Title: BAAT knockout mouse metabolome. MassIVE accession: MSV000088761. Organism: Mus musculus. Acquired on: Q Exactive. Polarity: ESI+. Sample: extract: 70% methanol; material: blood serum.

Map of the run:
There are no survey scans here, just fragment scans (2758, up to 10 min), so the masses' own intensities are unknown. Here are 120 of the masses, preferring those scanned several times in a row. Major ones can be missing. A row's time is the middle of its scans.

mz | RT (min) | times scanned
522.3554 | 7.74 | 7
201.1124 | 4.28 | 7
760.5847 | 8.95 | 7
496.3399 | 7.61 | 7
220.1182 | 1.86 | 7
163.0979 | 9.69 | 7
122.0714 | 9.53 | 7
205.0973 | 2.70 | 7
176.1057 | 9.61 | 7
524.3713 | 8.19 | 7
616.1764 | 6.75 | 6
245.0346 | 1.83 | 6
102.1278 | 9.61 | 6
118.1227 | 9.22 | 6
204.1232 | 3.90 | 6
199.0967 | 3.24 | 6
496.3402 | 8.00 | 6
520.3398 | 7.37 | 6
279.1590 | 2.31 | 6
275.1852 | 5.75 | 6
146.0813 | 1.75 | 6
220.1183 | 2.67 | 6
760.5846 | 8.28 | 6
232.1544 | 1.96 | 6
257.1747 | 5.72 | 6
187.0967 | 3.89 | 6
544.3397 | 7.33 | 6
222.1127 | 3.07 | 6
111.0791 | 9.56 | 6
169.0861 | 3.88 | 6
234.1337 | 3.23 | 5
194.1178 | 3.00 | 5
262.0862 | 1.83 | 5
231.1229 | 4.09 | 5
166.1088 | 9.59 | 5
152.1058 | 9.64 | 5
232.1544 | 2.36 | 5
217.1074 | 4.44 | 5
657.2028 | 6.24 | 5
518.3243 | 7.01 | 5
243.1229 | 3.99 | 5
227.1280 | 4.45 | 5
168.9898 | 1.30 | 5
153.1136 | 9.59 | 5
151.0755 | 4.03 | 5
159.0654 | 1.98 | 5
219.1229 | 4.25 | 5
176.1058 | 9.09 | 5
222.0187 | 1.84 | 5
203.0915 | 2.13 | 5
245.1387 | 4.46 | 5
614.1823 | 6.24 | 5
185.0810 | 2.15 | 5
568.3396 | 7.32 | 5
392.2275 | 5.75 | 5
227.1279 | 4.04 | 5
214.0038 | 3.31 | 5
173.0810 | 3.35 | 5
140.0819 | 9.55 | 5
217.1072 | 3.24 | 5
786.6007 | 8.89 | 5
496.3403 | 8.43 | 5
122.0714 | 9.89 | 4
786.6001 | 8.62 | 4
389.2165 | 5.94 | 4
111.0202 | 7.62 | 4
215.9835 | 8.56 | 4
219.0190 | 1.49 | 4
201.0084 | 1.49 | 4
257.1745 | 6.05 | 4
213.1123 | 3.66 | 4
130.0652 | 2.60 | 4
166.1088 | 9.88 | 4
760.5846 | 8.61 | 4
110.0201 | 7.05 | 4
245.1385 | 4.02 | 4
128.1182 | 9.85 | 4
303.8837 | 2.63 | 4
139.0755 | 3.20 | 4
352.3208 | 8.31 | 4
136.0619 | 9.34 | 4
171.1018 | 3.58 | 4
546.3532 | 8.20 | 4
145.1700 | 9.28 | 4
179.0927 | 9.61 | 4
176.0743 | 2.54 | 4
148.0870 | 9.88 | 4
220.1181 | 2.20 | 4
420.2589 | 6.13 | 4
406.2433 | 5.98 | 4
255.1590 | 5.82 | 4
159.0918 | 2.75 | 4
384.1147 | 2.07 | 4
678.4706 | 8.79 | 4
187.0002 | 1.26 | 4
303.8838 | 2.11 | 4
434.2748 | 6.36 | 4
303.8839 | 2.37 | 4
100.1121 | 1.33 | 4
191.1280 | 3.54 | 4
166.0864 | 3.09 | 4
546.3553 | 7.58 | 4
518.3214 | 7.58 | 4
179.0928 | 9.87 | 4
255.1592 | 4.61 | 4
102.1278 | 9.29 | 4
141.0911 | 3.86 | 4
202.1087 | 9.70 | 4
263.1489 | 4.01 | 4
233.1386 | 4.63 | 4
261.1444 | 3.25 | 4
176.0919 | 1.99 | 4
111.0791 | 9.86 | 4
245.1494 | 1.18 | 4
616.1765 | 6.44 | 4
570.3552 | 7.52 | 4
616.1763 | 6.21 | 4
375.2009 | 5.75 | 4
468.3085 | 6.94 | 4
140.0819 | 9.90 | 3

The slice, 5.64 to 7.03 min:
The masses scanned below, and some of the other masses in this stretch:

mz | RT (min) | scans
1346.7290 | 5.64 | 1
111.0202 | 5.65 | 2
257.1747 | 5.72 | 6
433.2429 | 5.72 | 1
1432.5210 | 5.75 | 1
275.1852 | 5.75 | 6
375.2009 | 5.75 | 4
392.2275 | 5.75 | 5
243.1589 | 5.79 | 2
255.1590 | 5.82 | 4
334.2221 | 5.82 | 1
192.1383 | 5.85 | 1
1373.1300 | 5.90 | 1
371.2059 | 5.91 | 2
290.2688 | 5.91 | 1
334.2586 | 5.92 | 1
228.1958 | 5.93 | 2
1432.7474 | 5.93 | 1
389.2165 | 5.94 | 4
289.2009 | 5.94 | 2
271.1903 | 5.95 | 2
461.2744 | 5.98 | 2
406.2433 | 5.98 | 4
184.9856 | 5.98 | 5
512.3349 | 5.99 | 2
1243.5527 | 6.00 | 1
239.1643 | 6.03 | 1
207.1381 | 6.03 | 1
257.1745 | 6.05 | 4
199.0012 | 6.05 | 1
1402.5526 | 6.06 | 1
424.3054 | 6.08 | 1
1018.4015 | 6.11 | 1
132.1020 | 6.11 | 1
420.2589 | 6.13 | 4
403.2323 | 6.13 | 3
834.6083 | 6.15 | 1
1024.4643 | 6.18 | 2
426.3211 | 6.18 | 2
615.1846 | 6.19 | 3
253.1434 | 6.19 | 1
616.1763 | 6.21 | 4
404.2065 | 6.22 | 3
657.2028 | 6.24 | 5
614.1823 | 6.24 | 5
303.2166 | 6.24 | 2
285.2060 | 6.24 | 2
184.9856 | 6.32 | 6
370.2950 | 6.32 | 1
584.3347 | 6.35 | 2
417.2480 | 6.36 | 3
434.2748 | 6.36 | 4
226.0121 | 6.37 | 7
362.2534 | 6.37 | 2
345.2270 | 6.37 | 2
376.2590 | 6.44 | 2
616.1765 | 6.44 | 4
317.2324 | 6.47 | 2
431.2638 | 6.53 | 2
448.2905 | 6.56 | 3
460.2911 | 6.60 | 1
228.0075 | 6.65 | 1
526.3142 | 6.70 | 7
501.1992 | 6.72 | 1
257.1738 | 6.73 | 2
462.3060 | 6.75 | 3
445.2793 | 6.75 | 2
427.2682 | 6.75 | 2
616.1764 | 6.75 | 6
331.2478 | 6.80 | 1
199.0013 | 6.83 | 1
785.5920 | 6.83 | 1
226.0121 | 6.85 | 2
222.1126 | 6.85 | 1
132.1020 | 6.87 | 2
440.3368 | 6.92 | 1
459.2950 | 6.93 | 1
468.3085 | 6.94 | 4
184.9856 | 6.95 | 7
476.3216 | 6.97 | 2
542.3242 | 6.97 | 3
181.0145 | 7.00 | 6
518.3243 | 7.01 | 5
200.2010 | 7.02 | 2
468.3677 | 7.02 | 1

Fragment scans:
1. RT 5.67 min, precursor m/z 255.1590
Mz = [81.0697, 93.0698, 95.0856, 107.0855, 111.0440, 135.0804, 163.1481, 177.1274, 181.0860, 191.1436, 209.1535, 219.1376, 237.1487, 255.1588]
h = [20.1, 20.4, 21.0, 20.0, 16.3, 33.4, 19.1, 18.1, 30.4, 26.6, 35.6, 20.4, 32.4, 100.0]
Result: Ion formula C14H23O4+; adduct and structure open.
Peak formulas, by exact mass: m/z 255.1588 C14H23O4+ (precursor); m/z 237.1487 C14H21O3+; m/z 219.1376 C14H19O2+; m/z 209.1535 C13H21O2+; m/z 191.1436 C13H19O+; m/z 181.0860 C10H13O3+; m/z 177.1274 C12H17O+; m/z 163.1481 C12H19+; m/z 135.0804 C9H11O+; m/z 111.0440 C6H7O2+; m/z 107.0855 C8H11+; m/z 95.0856 C7H11+; m/z 93.0698 C7H9+; m/z 81.0697 C6H9+

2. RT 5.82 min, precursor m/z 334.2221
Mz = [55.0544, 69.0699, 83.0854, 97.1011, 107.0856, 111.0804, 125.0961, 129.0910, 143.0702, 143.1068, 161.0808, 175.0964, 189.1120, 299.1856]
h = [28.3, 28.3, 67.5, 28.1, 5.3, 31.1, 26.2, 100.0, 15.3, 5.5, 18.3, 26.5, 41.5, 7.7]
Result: Ion C16H32NO6+, likely [M+NH4]+ of C16H28O6; structure open.
Peak formulas, by exact mass: m/z 299.1856 C16H27O5+; m/z 189.1120 C9H17O4+; m/z 175.0964 C8H15O4+; m/z 161.0808 C7H13O4+; m/z 143.1068 C8H15O2+; m/z 143.0702 C7H11O3+; m/z 129.0910 C7H13O2+; m/z 125.0961 C8H13O+; m/z 111.0804 C7H11O+; m/z 107.0856 C8H11+; m/z 97.1011 C7H13+; m/z 83.0854 C6H11+; m/z 69.0699 C5H9+; m/z 55.0544 C4H7+

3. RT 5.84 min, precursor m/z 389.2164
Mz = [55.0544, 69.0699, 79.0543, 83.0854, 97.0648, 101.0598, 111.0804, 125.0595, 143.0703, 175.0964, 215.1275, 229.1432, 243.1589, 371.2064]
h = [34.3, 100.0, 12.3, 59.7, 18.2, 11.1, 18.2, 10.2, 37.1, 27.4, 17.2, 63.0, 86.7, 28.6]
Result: Ion C19H33O8+, likely [M+H]+ of C19H32O8; structure open. Likely class: Carboxylic acids and derivatives.
Peak formulas, by exact mass: m/z 371.2064 C19H31O7+; m/z 243.1589 C13H23O4+; m/z 229.1432 C12H21O4+; m/z 215.1275 C11H19O4+; m/z 175.0964 C8H15O4+; m/z 143.0703 C7H11O3+; m/z 125.0595 C7H9O2+; m/z 111.0804 C7H11O+; m/z 101.0598 C5H9O2+; m/z 97.0648 C6H9O+; m/z 83.0854 C6H11+; m/z 79.0543 C6H7+; m/z 69.0699 C5H9+; m/z 55.0544 C4H7+

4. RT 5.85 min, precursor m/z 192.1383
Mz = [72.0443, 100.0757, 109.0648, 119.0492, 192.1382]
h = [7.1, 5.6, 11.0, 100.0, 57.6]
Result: Ion formula C12H18NO+; adduct and structure open.
Peak formulas, by exact mass: m/z 192.1382 C12H18NO+ (precursor); m/z 119.0492 C8H7O+; m/z 109.0648 C7H9O+; m/z 100.0757 C5H10NO+; m/z 72.0443 C3H6NO+

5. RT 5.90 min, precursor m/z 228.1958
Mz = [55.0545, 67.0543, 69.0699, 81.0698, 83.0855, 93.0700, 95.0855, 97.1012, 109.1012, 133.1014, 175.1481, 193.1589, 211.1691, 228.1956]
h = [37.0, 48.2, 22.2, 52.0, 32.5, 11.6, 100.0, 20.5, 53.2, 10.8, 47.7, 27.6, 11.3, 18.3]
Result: Ion formula C13H26NO2+; adduct and structure open.
Peak formulas, by exact mass: m/z 228.1956 C13H26NO2+ (precursor); m/z 211.1691 C13H23O2+; m/z 193.1589 C13H21O+; m/z 175.1481 C13H19+; m/z 133.1014 C10H13+; m/z 109.1012 C8H13+; m/z 97.1012 C7H13+; m/z 95.0855 C7H11+; m/z 93.0700 C7H9+; m/z 83.0855 C6H11+; m/z 81.0698 C6H9+; m/z 69.0699 C5H9+; m/z 67.0543 C5H7+; m/z 55.0545 C4H7+

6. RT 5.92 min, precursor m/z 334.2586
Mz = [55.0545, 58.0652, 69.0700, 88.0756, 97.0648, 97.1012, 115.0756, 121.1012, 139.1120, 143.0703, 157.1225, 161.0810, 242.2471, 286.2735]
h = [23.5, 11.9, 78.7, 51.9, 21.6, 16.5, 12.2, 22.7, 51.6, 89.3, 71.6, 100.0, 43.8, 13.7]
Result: Ion formula probably C17H36NO5+.
Peak formulas, by exact mass: m/z 242.2471 C15H32NO+; m/z 161.0810 C7H13O4+; m/z 157.1225 C9H17O2+; m/z 143.0703 C7H11O3+; m/z 139.1120 C9H15O+; m/z 121.1012 C9H13+; m/z 115.0756 C6H11O2+; m/z 97.1012 C7H13+; m/z 97.0648 C6H9O+; m/z 88.0756 C4H10NO+; m/z 69.0700 C5H9+; m/z 58.0652 C3H8N+; m/z 55.0545 C4H7+

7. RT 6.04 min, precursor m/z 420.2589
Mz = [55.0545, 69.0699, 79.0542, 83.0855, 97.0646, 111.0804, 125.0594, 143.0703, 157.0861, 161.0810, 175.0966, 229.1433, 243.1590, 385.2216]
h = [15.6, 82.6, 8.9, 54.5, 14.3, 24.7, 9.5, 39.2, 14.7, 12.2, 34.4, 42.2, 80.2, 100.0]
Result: Ion C20H38NO8+, likely [M+NH4]+ of C20H34O8; structure open.
Peak formulas, by exact mass: m/z 385.2216 C20H33O7+; m/z 243.1590 C13H23O4+; m/z 229.1433 C12H21O4+; m/z 175.0966 C8H15O4+; m/z 161.0810 C7H13O4+; m/z 157.0861 C8H13O3+; m/z 143.0703 C7H11O3+; m/z 125.0594 C7H9O2+; m/z 111.0804 C7H11O+; m/z 97.0646 C6H9O+; m/z 83.0855 C6H11+; m/z 79.0542 C6H7+; m/z 69.0699 C5H9+; m/z 55.0545 C4H7+

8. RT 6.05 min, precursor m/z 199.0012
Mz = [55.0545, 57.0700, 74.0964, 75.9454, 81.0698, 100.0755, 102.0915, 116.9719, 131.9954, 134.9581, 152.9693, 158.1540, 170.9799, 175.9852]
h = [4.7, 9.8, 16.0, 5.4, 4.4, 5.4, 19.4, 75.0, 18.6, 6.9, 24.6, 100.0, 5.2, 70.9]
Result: Reads as inorganic or metal-containing ion. A better scan would help confirm this.

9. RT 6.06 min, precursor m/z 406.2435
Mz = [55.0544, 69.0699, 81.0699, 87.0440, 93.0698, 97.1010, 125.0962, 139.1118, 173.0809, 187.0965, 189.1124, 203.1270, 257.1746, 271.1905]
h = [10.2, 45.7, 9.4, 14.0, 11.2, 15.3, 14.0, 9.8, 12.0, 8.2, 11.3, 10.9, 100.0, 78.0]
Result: This mass peaks at the same time as that of scan 3, and together they fit one molecule, C19H32O8, as [M+H]+ there and [M+NH4]+ here. That would make the ion C19H36NO8+.
Possible structures for C19H32O8 [M+NH4]+ (probability): CC(C)(COC(=O)CCCCCCCCC(=O)O)COC(=O)CCC(=O)O (in silico) 0.10; CCC(COC(=O)CCCCCCCCC(=O)OC)OC(=O)CCC(=O)O 0.04; other 0.86
Peak formulas, by exact mass: m/z 271.1905 C15H27O4+; m/z 257.1746 C14H25O4+; m/z 203.1270 C10H19O4+; m/z 189.1124 C9H17O4+; m/z 187.0965 C9H15O4+; m/z 173.0809 C8H13O4+; m/z 139.1118 C9H15O+; m/z 125.0962 C8H13O+; m/z 97.1010 C7H13+; m/z 93.0698 C7H9+; m/z 87.0440 C4H7O2+; m/z 81.0699 C6H9+; m/z 69.0699 C5H9+; m/z 55.0544 C4H7+

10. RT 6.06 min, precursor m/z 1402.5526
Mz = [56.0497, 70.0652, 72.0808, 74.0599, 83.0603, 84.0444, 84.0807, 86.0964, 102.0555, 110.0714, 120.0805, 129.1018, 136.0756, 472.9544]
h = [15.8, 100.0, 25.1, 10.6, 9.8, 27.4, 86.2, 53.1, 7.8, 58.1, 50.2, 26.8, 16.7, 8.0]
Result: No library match. No formula scored well. Small ions: 136.0756 C8H10NO+, 129.1018 C6H13N2O+, 120.0805 C8H10N+, 110.0714 C5H8N3+, 102.0555 C4H8NO2+, 86.0964 C5H12N+, 84.0807 C5H10N+, 84.0444 C4H6NO+, 83.0603 C4H7N2+, 74.0599 C3H8NO+, 72.0808 C4H10N+, 70.0652 C4H8N+, 56.0497 C3H6N+. Possible markers: 136.0756 (tyrosine immonium), 120.0805 (phenylalanine immonium), 110.0714 (histidine immonium).

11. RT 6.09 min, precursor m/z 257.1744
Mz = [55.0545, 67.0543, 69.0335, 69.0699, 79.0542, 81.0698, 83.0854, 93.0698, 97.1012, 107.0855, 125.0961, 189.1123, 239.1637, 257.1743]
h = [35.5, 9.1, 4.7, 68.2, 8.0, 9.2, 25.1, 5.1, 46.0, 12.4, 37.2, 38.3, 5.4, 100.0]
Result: Ion formula C14H25O4+; adduct and structure open.
Peak formulas, by exact mass: m/z 257.1743 C14H25O4+ (precursor); m/z 239.1637 C14H23O3+; m/z 189.1123 C9H17O4+; m/z 125.0961 C8H13O+; m/z 107.0855 C8H11+; m/z 97.1012 C7H13+; m/z 93.0698 C7H9+; m/z 83.0854 C6H11+; m/z 81.0698 C6H9+; m/z 79.0542 C6H7+; m/z 69.0699 C5H9+; m/z 69.0335 C4H5O+; m/z 67.0543 C5H7+; m/z 55.0545 C4H7+

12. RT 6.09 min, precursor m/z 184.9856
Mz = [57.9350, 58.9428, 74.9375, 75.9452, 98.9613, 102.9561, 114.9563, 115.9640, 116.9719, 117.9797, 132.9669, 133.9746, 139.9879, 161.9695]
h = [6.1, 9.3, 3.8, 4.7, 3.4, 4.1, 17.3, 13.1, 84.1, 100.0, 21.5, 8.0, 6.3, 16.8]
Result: Reads as inorganic or metal-containing ion.

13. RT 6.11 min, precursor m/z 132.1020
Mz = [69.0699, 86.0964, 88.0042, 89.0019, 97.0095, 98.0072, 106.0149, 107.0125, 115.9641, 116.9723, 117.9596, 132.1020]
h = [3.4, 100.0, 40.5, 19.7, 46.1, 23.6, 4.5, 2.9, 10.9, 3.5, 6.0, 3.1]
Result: Ion C6H14NO2+, likely [M+H]+ of C6H13NO2; structure open. Some main peaks are unassigned, so the spectrum may be mixed.

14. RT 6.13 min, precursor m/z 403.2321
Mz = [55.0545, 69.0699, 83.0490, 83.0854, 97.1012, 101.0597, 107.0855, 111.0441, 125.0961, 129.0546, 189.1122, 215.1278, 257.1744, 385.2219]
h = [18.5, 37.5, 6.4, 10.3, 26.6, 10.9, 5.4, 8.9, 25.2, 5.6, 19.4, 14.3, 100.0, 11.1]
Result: Comes out with scan 7, and the two masses fit one molecule, C20H34O8, as [M+NH4]+ there and [M+H]+ here. The ion is then C20H35O8+.
Possible structures for C20H34O8 [M+H]+ (probability): CC(C)(COC(=O)CCCCCCCC(=O)O)COC(=O)CCCCC(=O)O (in silico) 0.18; other 0.82
Peak formulas, by exact mass: m/z 385.2219 C20H33O7+; m/z 257.1744 C14H25O4+; m/z 215.1278 C11H19O4+; m/z 189.1122 C9H17O4+; m/z 129.0546 C6H9O3+; m/z 125.0961 C8H13O+; m/z 111.0441 C6H7O2+; m/z 107.0855 C8H11+; m/z 101.0597 C5H9O2+; m/z 97.1012 C7H13+; m/z 83.0854 C6H11+; m/z 83.0490 C5H7O+; m/z 69.0699 C5H9+; m/z 55.0545 C4H7+

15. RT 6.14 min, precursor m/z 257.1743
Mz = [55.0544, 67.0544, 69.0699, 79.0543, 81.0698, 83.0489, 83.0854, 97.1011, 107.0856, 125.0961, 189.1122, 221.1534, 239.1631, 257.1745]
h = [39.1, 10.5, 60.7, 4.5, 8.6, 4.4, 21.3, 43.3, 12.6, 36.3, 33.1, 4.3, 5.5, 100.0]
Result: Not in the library, but it fragments like Azelaic acid (O=C(O)CCCCCCCC(=O)O) offset by +68.0626 = +C5H8. Formula C14H24O4, [M+H]+. Treat the relationship as a lead only.
Peak formulas, by exact mass: m/z 257.1745 C14H25O4+ (precursor); m/z 221.1534 C14H21O2+; m/z 189.1122 C9H17O4+; m/z 125.0961 C8H13O+; m/z 107.0856 C8H11+; m/z 97.1011 C7H13+; m/z 83.0854 C6H11+; m/z 83.0489 C5H7O+; m/z 81.0698 C6H9+; m/z 79.0543 C6H7+; m/z 69.0699 C5H9+; m/z 67.0544 C5H7+; m/z 55.0544 C4H7+

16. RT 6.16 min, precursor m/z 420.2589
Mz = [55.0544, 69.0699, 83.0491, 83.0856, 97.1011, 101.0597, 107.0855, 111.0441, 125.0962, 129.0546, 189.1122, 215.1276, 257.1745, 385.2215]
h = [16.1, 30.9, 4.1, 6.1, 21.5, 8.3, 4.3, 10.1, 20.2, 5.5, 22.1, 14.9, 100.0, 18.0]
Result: Ion C20H38NO8+, likely [M+NH4]+ of C20H34O8; structure open.
Possible structures for C20H34O8 [M+NH4]+ (probability): CC(C)(COC(=O)CCCCCCCC(=O)O)COC(=O)CCCCC(=O)O (in silico) 0.21; other 0.79
Peak formulas, by exact mass: m/z 385.2215 C20H33O7+; m/z 257.1745 C14H25O4+; m/z 215.1276 C11H19O4+; m/z 189.1122 C9H17O4+; m/z 129.0546 C6H9O3+; m/z 125.0962 C8H13O+; m/z 111.0441 C6H7O2+; m/z 107.0855 C8H11+; m/z 101.0597 C5H9O2+; m/z 97.1011 C7H13+; m/z 83.0856 C6H11+; m/z 83.0491 C5H7O+; m/z 69.0699 C5H9+; m/z 55.0544 C4H7+

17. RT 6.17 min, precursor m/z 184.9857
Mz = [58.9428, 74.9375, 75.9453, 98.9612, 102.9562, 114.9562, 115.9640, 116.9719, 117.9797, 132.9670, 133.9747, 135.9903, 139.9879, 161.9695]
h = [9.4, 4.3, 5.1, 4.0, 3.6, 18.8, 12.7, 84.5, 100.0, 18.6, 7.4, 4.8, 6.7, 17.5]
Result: Reads as inorganic or metal-containing ion.

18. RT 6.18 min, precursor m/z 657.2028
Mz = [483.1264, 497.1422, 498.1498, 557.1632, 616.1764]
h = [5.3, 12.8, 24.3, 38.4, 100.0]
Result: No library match. Ranked ion formulas (unconfirmed): C42H29N2O6+, score 0.09.

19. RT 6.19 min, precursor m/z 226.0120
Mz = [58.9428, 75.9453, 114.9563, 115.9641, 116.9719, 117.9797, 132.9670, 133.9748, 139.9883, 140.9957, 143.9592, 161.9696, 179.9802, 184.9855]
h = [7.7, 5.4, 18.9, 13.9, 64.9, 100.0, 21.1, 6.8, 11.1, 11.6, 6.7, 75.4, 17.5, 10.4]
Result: Reads as inorganic or metal-containing ion.

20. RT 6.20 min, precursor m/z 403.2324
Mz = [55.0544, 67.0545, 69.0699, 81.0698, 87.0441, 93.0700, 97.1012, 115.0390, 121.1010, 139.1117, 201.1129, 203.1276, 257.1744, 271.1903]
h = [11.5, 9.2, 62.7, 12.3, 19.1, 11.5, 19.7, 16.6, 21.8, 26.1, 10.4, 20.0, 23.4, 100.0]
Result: Appears at about the same time as scan 7, and the two masses fit one molecule, C20H34O8, as [M+NH4]+ there and [M+H]+ here. So this ion is probably C20H35O8+.
Possible structures for C20H34O8 [M+H]+ (probability): CC(C)(COC(=O)CCCCCCCCC(=O)O)COC(=O)CCCC(=O)O (in silico) 0.18; other 0.82
Peak formulas, by exact mass: m/z 271.1903 C15H27O4+; m/z 257.1744 C14H25O4+; m/z 203.1276 C10H19O4+; m/z 201.1129 C10H17O4+; m/z 139.1117 C9H15O+; m/z 121.1010 C9H13+; m/z 115.0390 C5H7O3+; m/z 97.1012 C7H13+; m/z 93.0700 C7H9+; m/z 87.0441 C4H7O2+; m/z 81.0698 C6H9+; m/z 69.0699 C5H9+; m/z 67.0545 C5H7+; m/z 55.0544 C4H7+

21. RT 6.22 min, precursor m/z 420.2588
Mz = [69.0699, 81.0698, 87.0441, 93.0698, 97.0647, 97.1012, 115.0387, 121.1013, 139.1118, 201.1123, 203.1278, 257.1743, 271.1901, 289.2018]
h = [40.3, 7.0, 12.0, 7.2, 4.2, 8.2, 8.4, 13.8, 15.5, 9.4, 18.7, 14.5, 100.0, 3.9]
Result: Ion C20H38NO8+, likely [M+NH4]+ of C20H34O8; structure open.
Possible structures for C20H34O8 [M+NH4]+ (probability): CC(C)(COC(=O)CCCCCCCCC(=O)O)COC(=O)CCCC(=O)O (in silico) 0.20; other 0.80
Peak formulas, by exact mass: m/z 271.1901 C15H27O4+; m/z 257.1743 C14H25O4+; m/z 203.1278 C10H19O4+; m/z 201.1123 C10H17O4+; m/z 139.1118 C9H15O+; m/z 121.1013 C9H13+; m/z 115.0387 C5H7O3+; m/z 97.1012 C7H13+; m/z 97.0647 C6H9O+; m/z 93.0698 C7H9+; m/z 87.0441 C4H7O2+; m/z 81.0698 C6H9+; m/z 69.0699 C5H9+

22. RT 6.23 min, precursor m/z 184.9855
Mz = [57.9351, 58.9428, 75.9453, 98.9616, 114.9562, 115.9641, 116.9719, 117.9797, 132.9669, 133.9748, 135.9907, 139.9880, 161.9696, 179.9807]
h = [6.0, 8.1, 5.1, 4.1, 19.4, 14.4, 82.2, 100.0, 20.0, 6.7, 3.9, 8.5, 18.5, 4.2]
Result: Reads as inorganic or metal-containing ion.

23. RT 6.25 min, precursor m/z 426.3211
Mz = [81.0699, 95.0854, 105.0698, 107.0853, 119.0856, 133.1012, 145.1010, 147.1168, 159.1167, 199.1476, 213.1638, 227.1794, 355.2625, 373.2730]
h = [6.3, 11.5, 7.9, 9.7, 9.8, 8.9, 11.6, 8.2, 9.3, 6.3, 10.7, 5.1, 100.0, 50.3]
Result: [M+NH4]+, C24H40O5, CC(CCC(=O)O)C1CCC2C3C(O)CC4CC(O)CCC4(C)C3CC(O)C12C, cholic acid [level 2] Regioisomers cannot be ruled out by MS2.
Peak formulas, by exact mass: m/z 373.2730 C24H37O3+; m/z 355.2625 C24H35O2+; m/z 227.1794 C17H23+; m/z 213.1638 C16H21+; m/z 199.1476 C15H19+; m/z 159.1167 C12H15+; m/z 147.1168 C11H15+; m/z 145.1010 C11H13+; m/z 133.1012 C10H13+; m/z 119.0856 C9H11+; m/z 107.0853 C8H11+; m/z 105.0698 C8H9+; m/z 95.0854 C7H11+; m/z 81.0699 C6H9+

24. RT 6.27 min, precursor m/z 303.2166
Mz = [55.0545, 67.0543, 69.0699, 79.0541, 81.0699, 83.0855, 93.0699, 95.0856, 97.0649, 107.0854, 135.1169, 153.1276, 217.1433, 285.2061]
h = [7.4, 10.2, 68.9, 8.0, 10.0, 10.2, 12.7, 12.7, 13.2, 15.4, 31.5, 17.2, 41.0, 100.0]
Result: Ion C16H31O5+, likely [M+H]+ of C16H30O5; structure open.
Possible structures for C16H30O5 [M+H]+ (probability): CC(C)(CO)COC(=O)CCCCCCCCCC(=O)O (in silico) 0.18; other 0.82
Peak formulas, by exact mass: m/z 285.2061 C16H29O4+; m/z 217.1433 C11H21O4+; m/z 153.1276 C10H17O+; m/z 135.1169 C10H15+; m/z 107.0854 C8H11+; m/z 97.0649 C6H9O+; m/z 95.0856 C7H11+; m/z 93.0699 C7H9+; m/z 83.0855 C6H11+; m/z 81.0699 C6H9+; m/z 79.0541 C6H7+; m/z 69.0699 C5H9+; m/z 67.0543 C5H7+; m/z 55.0545 C4H7+

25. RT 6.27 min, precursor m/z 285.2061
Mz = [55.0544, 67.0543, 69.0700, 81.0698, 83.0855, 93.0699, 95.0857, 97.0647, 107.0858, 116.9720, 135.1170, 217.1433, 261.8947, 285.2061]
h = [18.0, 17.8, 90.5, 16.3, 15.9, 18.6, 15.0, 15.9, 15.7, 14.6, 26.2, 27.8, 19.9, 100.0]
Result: Comes out with scan 24, and together they fit one molecule, C16H30O5, as [M+H]+ there and [M+H-H2O]+ here. That would make the ion C16H29O4+.
Peak formulas, by exact mass: m/z 285.2061 C16H29O4+ (precursor); m/z 217.1433 C11H21O4+; m/z 135.1170 C10H15+; m/z 107.0858 C8H11+; m/z 97.0647 C6H9O+; m/z 95.0857 C7H11+; m/z 93.0699 C7H9+; m/z 83.0855 C6H11+; m/z 81.0698 C6H9+; m/z 69.0700 C5H9+; m/z 67.0543 C5H7+; m/z 55.0544 C4H7+

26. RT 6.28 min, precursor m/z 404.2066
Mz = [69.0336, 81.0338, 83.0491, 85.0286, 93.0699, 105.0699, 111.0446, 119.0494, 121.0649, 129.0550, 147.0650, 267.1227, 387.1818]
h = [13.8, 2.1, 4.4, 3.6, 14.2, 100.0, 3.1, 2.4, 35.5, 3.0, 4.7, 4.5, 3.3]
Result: Ion C22H30NO6+, likely [M+NH4]+ of C22H26O6; structure open.
Possible structures for C22H26O6 [M+NH4]+ (probability): Cc1ccc(C2OC3COC(c4ccc(C)cc4)OC3C(C(O)CO)O2)cc1 0.47; Cc1ccc(C2OCC(C(O)C(O)C3COC(c4ccc(C)cc4)O3)O2)cc1 0.09; Cc1ccccc1C1OC2COC(c3ccccc3C)OC2C(C(O)CO)O1 0.04; Cc1ccc(C2OCC(C3OC(c4ccc(C)cc4)OC3C(O)CO)O2)cc1 0.03; other 0.37
Peak formulas, by exact mass: m/z 267.1227 C14H19O5+; m/z 147.0650 C6H11O4+; m/z 121.0649 C8H9O+; m/z 105.0699 C8H9+; m/z 93.0699 C7H9+; m/z 83.0491 C5H7O+; m/z 69.0336 C4H5O+

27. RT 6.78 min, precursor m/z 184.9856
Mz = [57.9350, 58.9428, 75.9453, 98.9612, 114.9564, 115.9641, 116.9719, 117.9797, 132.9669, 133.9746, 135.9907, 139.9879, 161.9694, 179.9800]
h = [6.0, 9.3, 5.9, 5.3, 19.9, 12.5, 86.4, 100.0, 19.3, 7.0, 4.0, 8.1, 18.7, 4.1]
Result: Reads as inorganic or metal-containing ion.

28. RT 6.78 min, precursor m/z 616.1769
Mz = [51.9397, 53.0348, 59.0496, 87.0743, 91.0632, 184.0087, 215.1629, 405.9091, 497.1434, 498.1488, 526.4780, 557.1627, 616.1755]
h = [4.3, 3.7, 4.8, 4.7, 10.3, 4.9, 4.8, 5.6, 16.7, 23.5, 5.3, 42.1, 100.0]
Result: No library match. Ranked ion formulas (unconfirmed): C28H30N3O13+, score 0.18. Small ions: 59.0496 C3H7O+.

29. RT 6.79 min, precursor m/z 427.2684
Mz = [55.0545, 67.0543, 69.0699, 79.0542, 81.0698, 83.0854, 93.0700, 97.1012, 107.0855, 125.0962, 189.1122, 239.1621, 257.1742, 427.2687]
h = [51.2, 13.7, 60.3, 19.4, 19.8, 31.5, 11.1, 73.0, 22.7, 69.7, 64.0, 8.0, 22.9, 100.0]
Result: Ion formula probably C23H39O7+.
Peak formulas, by exact mass: m/z 427.2687 C23H39O7+ (precursor); m/z 257.1742 C14H25O4+; m/z 189.1122 C9H17O4+; m/z 125.0962 C8H13O+; m/z 107.0855 C8H11+; m/z 97.1012 C7H13+; m/z 93.0700 C7H9+; m/z 83.0854 C6H11+; m/z 81.0698 C6H9+; m/z 79.0542 C6H7+; m/z 69.0699 C5H9+; m/z 67.0543 C5H7+; m/z 55.0545 C4H7+

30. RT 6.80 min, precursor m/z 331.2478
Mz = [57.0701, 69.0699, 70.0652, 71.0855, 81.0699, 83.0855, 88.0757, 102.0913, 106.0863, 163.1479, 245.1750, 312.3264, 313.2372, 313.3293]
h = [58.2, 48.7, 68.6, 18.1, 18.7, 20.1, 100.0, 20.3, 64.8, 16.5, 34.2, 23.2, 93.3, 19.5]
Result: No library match. No formula scored well. Precursor loses H2O to 313.2372. Small ions: 106.0863 C4H12NO2+, 102.0913 C5H12NO+, 88.0757 C4H10NO+, 83.0855 C6H11+, 81.0699 C6H9+, 71.0855 C5H11+, 70.0652 C4H8N+, 69.0699 C5H9+, 57.0701 C4H9+. Possible markers: 70.0652 (proline immonium).

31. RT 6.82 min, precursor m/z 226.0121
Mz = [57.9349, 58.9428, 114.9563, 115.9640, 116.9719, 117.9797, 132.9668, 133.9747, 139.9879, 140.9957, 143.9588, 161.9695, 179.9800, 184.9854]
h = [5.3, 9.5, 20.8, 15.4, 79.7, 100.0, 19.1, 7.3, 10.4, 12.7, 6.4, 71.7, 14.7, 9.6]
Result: Reads as inorganic or metal-containing ion.

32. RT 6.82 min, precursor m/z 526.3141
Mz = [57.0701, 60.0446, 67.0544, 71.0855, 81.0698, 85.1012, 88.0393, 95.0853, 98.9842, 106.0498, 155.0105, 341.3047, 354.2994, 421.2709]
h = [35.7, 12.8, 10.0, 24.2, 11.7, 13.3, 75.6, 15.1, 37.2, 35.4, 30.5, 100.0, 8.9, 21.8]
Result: A weak lead: LPS 18:0, C24H48NO9P, [M+H]+.
Peak formulas, by exact mass: m/z 421.2709 C21H42O6P+; m/z 354.2994 C21H40NO3+; m/z 341.3047 C21H41O3+; m/z 155.0105 C3H8O5P+; m/z 106.0498 C3H8NO3+; m/z 98.9842 H4O4P+; m/z 95.0853 C7H11+; m/z 88.0393 C3H6NO2+; m/z 85.1012 C6H13+; m/z 81.0698 C6H9+; m/z 71.0855 C5H11+; m/z 67.0544 C5H7+; m/z 60.0446 C2H6NO+; m/z 57.0701 C4H9+

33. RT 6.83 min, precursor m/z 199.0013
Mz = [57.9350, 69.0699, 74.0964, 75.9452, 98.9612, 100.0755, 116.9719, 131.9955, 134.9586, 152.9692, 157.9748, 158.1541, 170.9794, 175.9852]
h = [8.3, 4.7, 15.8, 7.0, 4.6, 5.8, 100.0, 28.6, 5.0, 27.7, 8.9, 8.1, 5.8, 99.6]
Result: Reads as inorganic or metal-containing ion.

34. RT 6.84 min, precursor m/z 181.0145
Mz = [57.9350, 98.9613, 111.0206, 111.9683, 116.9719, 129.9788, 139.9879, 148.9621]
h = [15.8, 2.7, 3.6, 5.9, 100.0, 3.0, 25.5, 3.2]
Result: Reads as inorganic or metal-containing ion.

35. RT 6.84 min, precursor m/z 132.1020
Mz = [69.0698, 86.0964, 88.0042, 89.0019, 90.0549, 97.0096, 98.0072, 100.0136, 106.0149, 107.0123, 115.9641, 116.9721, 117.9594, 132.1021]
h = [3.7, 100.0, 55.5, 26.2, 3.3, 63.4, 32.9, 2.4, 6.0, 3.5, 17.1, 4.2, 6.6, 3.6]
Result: Ion C6H14NO2+, likely [M+H]+ of C6H13NO2; structure open. Some main peaks are unassigned, so the spectrum may be mixed.

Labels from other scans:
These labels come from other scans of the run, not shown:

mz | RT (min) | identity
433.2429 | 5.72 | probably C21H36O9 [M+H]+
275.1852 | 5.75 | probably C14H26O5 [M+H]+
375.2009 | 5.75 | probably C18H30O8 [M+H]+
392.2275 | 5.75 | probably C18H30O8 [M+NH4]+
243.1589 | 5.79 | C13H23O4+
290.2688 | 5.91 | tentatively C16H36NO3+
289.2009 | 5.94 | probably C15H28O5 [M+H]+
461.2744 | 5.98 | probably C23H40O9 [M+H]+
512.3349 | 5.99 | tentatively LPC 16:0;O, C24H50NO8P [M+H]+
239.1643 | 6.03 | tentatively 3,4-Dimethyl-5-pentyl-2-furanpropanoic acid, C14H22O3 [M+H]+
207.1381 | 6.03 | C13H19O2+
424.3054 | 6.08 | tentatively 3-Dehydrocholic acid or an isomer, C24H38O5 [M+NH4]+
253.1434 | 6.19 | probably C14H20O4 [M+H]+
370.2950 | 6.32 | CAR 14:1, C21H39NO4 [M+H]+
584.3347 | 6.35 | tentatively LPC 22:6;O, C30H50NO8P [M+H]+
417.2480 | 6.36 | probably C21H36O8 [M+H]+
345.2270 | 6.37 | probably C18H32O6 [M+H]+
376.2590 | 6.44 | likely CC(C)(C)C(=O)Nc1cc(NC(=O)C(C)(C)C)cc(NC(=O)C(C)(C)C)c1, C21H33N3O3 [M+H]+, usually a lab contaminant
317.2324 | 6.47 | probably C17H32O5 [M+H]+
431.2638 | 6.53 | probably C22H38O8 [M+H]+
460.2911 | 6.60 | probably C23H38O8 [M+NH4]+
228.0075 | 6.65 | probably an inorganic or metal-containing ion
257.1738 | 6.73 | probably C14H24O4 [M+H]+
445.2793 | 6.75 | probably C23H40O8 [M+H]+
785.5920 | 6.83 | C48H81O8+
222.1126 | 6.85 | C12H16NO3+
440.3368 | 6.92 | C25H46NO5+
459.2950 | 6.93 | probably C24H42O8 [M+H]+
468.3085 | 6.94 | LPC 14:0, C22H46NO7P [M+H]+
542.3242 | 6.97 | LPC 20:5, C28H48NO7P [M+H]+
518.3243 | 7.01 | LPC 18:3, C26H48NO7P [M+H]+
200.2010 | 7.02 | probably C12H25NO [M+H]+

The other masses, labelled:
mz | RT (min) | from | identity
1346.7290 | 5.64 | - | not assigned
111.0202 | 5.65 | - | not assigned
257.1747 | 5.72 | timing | probably [M+H-H2O]+ of the molecule that gives 275.1852 (C14H26O5)
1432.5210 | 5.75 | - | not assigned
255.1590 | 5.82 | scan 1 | C14H23O4+
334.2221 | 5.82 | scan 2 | probably C16H28O6 [M+NH4]+
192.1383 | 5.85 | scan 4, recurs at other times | C12H18NO+ (perhaps background, or a peak's tail)
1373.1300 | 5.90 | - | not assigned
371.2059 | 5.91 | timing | probably [M+H-H2O]+ of the molecule that gives 389.2165 (C19H32O8)
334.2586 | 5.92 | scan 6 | tentatively C17H36NO5+
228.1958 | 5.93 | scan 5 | C13H26NO2+
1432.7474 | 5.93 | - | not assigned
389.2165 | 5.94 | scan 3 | probably C19H32O8 [M+H]+
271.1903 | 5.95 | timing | probably [M+H-H2O]+ of the molecule that gives 289.2009 (C15H28O5)
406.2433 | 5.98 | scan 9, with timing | probably [M+NH4]+ of the molecule that gives 389.2165 (C19H32O8)
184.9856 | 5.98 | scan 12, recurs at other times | probably an inorganic or metal-containing ion (perhaps background, or a peak's tail)
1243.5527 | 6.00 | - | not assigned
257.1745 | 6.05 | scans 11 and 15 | probably C14H24O4 [M+H]+
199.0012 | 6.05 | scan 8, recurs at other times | probably an inorganic or metal-containing ion (perhaps background, or a peak's tail)
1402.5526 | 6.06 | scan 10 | not assigned
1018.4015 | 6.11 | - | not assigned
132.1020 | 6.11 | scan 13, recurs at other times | probably C6H13NO2 [M+H]+ (the spectrum may be mixed) (perhaps background, or a peak's tail)
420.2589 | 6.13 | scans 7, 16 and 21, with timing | probably [M+NH4]+ of the molecule that gives 403.2323 (C20H34O8)
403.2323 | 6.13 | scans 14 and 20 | probably C20H34O8 [M+H]+
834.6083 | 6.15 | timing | probably [2M+NH4]+ of the molecule that gives 426.3211 (putatively cholic acid)
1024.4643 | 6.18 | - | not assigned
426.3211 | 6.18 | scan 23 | putatively cholic acid, C24H40O5 [M+NH4]+
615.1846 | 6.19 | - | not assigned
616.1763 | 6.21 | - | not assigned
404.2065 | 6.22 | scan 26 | probably C22H26O6 [M+NH4]+
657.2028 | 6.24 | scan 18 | not assigned
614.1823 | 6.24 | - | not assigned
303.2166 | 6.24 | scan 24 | probably C16H30O5 [M+H]+
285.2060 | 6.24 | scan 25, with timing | probably [M+H-H2O]+ of the molecule that gives 303.2166 (C16H30O5)
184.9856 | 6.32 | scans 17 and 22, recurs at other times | probably an inorganic or metal-containing ion (perhaps background, or a peak's tail)
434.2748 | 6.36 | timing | probably [M+NH4]+ of the molecule that gives 417.2480 (C21H36O8)
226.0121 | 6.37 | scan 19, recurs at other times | probably an inorganic or metal-containing ion (perhaps background, or a peak's tail)
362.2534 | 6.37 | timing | probably [M+NH4]+ of the molecule that gives 345.2270 (C18H32O6)
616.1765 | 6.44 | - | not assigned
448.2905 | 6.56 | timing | probably [M+NH4]+ of the molecule that gives 431.2638 (C22H38O8)
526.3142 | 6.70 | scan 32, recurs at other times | tentatively LPS 18:0, C24H48NO9P [M+H]+ (perhaps background, or a peak's tail)
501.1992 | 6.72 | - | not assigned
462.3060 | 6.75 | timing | probably [M+NH4]+ of the molecule that gives 445.2793 (C23H40O8)
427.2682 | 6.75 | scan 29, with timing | probably [M+H-H2O]+ of the molecule that gives 445.2793 (C23H40O8)
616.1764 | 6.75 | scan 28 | not assigned
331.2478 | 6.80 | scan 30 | not assigned
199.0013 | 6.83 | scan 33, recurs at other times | probably an inorganic or metal-containing ion (perhaps background, or a peak's tail)
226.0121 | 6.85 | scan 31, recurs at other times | probably an inorganic or metal-containing ion (perhaps background, or a peak's tail)
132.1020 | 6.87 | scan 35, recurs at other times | probably C6H13NO2 [M+H]+ (the spectrum may be mixed) (perhaps background, or a peak's tail)
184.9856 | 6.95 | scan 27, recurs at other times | probably an inorganic or metal-containing ion (perhaps background, or a peak's tail)
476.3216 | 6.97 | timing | probably [M+NH4]+ of the molecule that gives 459.2950 (C24H42O8)
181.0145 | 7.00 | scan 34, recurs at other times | probably an inorganic or metal-containing ion (perhaps background, or a peak's tail)
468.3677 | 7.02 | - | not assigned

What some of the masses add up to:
- At 5.75 min, 2 masses probably come from one molecule, C14H26O5: 275.1852 [M+H]+ and 257.1747 [M+H-H2O]+.
- At 5.94 min, 3 masses probably come from one molecule, C19H32O8: 389.2165 [M+H]+, 406.2433 [M+NH4]+ and 371.2059 [M+H-H2O]+.
- At 5.94 min, 2 masses probably come from one molecule, C15H28O5: 289.2009 [M+H]+ and 271.1903 [M+H-H2O]+.
- At 6.13 min, 2 masses probably come from one molecule, C20H34O8: 403.2323 [M+H]+ and 420.2589 [M+NH4]+.
- At 6.18 min, 2 masses probably come from one molecule, putatively cholic acid (C24H40O5): 426.3211 [M+NH4]+ and 834.6083 [2M+NH4]+.
- At 6.24 min, 2 masses probably come from one molecule, C16H30O5: 303.2166 [M+H]+ and 285.2060 [M+H-H2O]+.
- At 6.36 min, 2 masses probably come from one molecule, C21H36O8: 417.2480 [M+H]+ and 434.2748 [M+NH4]+.
- At 6.37 min, 2 masses probably come from one molecule, C18H32O6: 345.2270 [M+H]+ and 362.2534 [M+NH4]+.
- At 6.53 min, 2 masses probably come from one molecule, C22H38O8: 431.2638 [M+H]+ and 448.2905 [M+NH4]+.
- At 6.75 min, 3 masses probably come from one molecule, C23H40O8: 445.2793 [M+H]+, 462.3060 [M+NH4]+ and 427.2682 [M+H-H2O]+.
- At 6.93 min, 2 masses probably come from one molecule, C24H42O8: 459.2950 [M+H]+ and 476.3216 [M+NH4]+.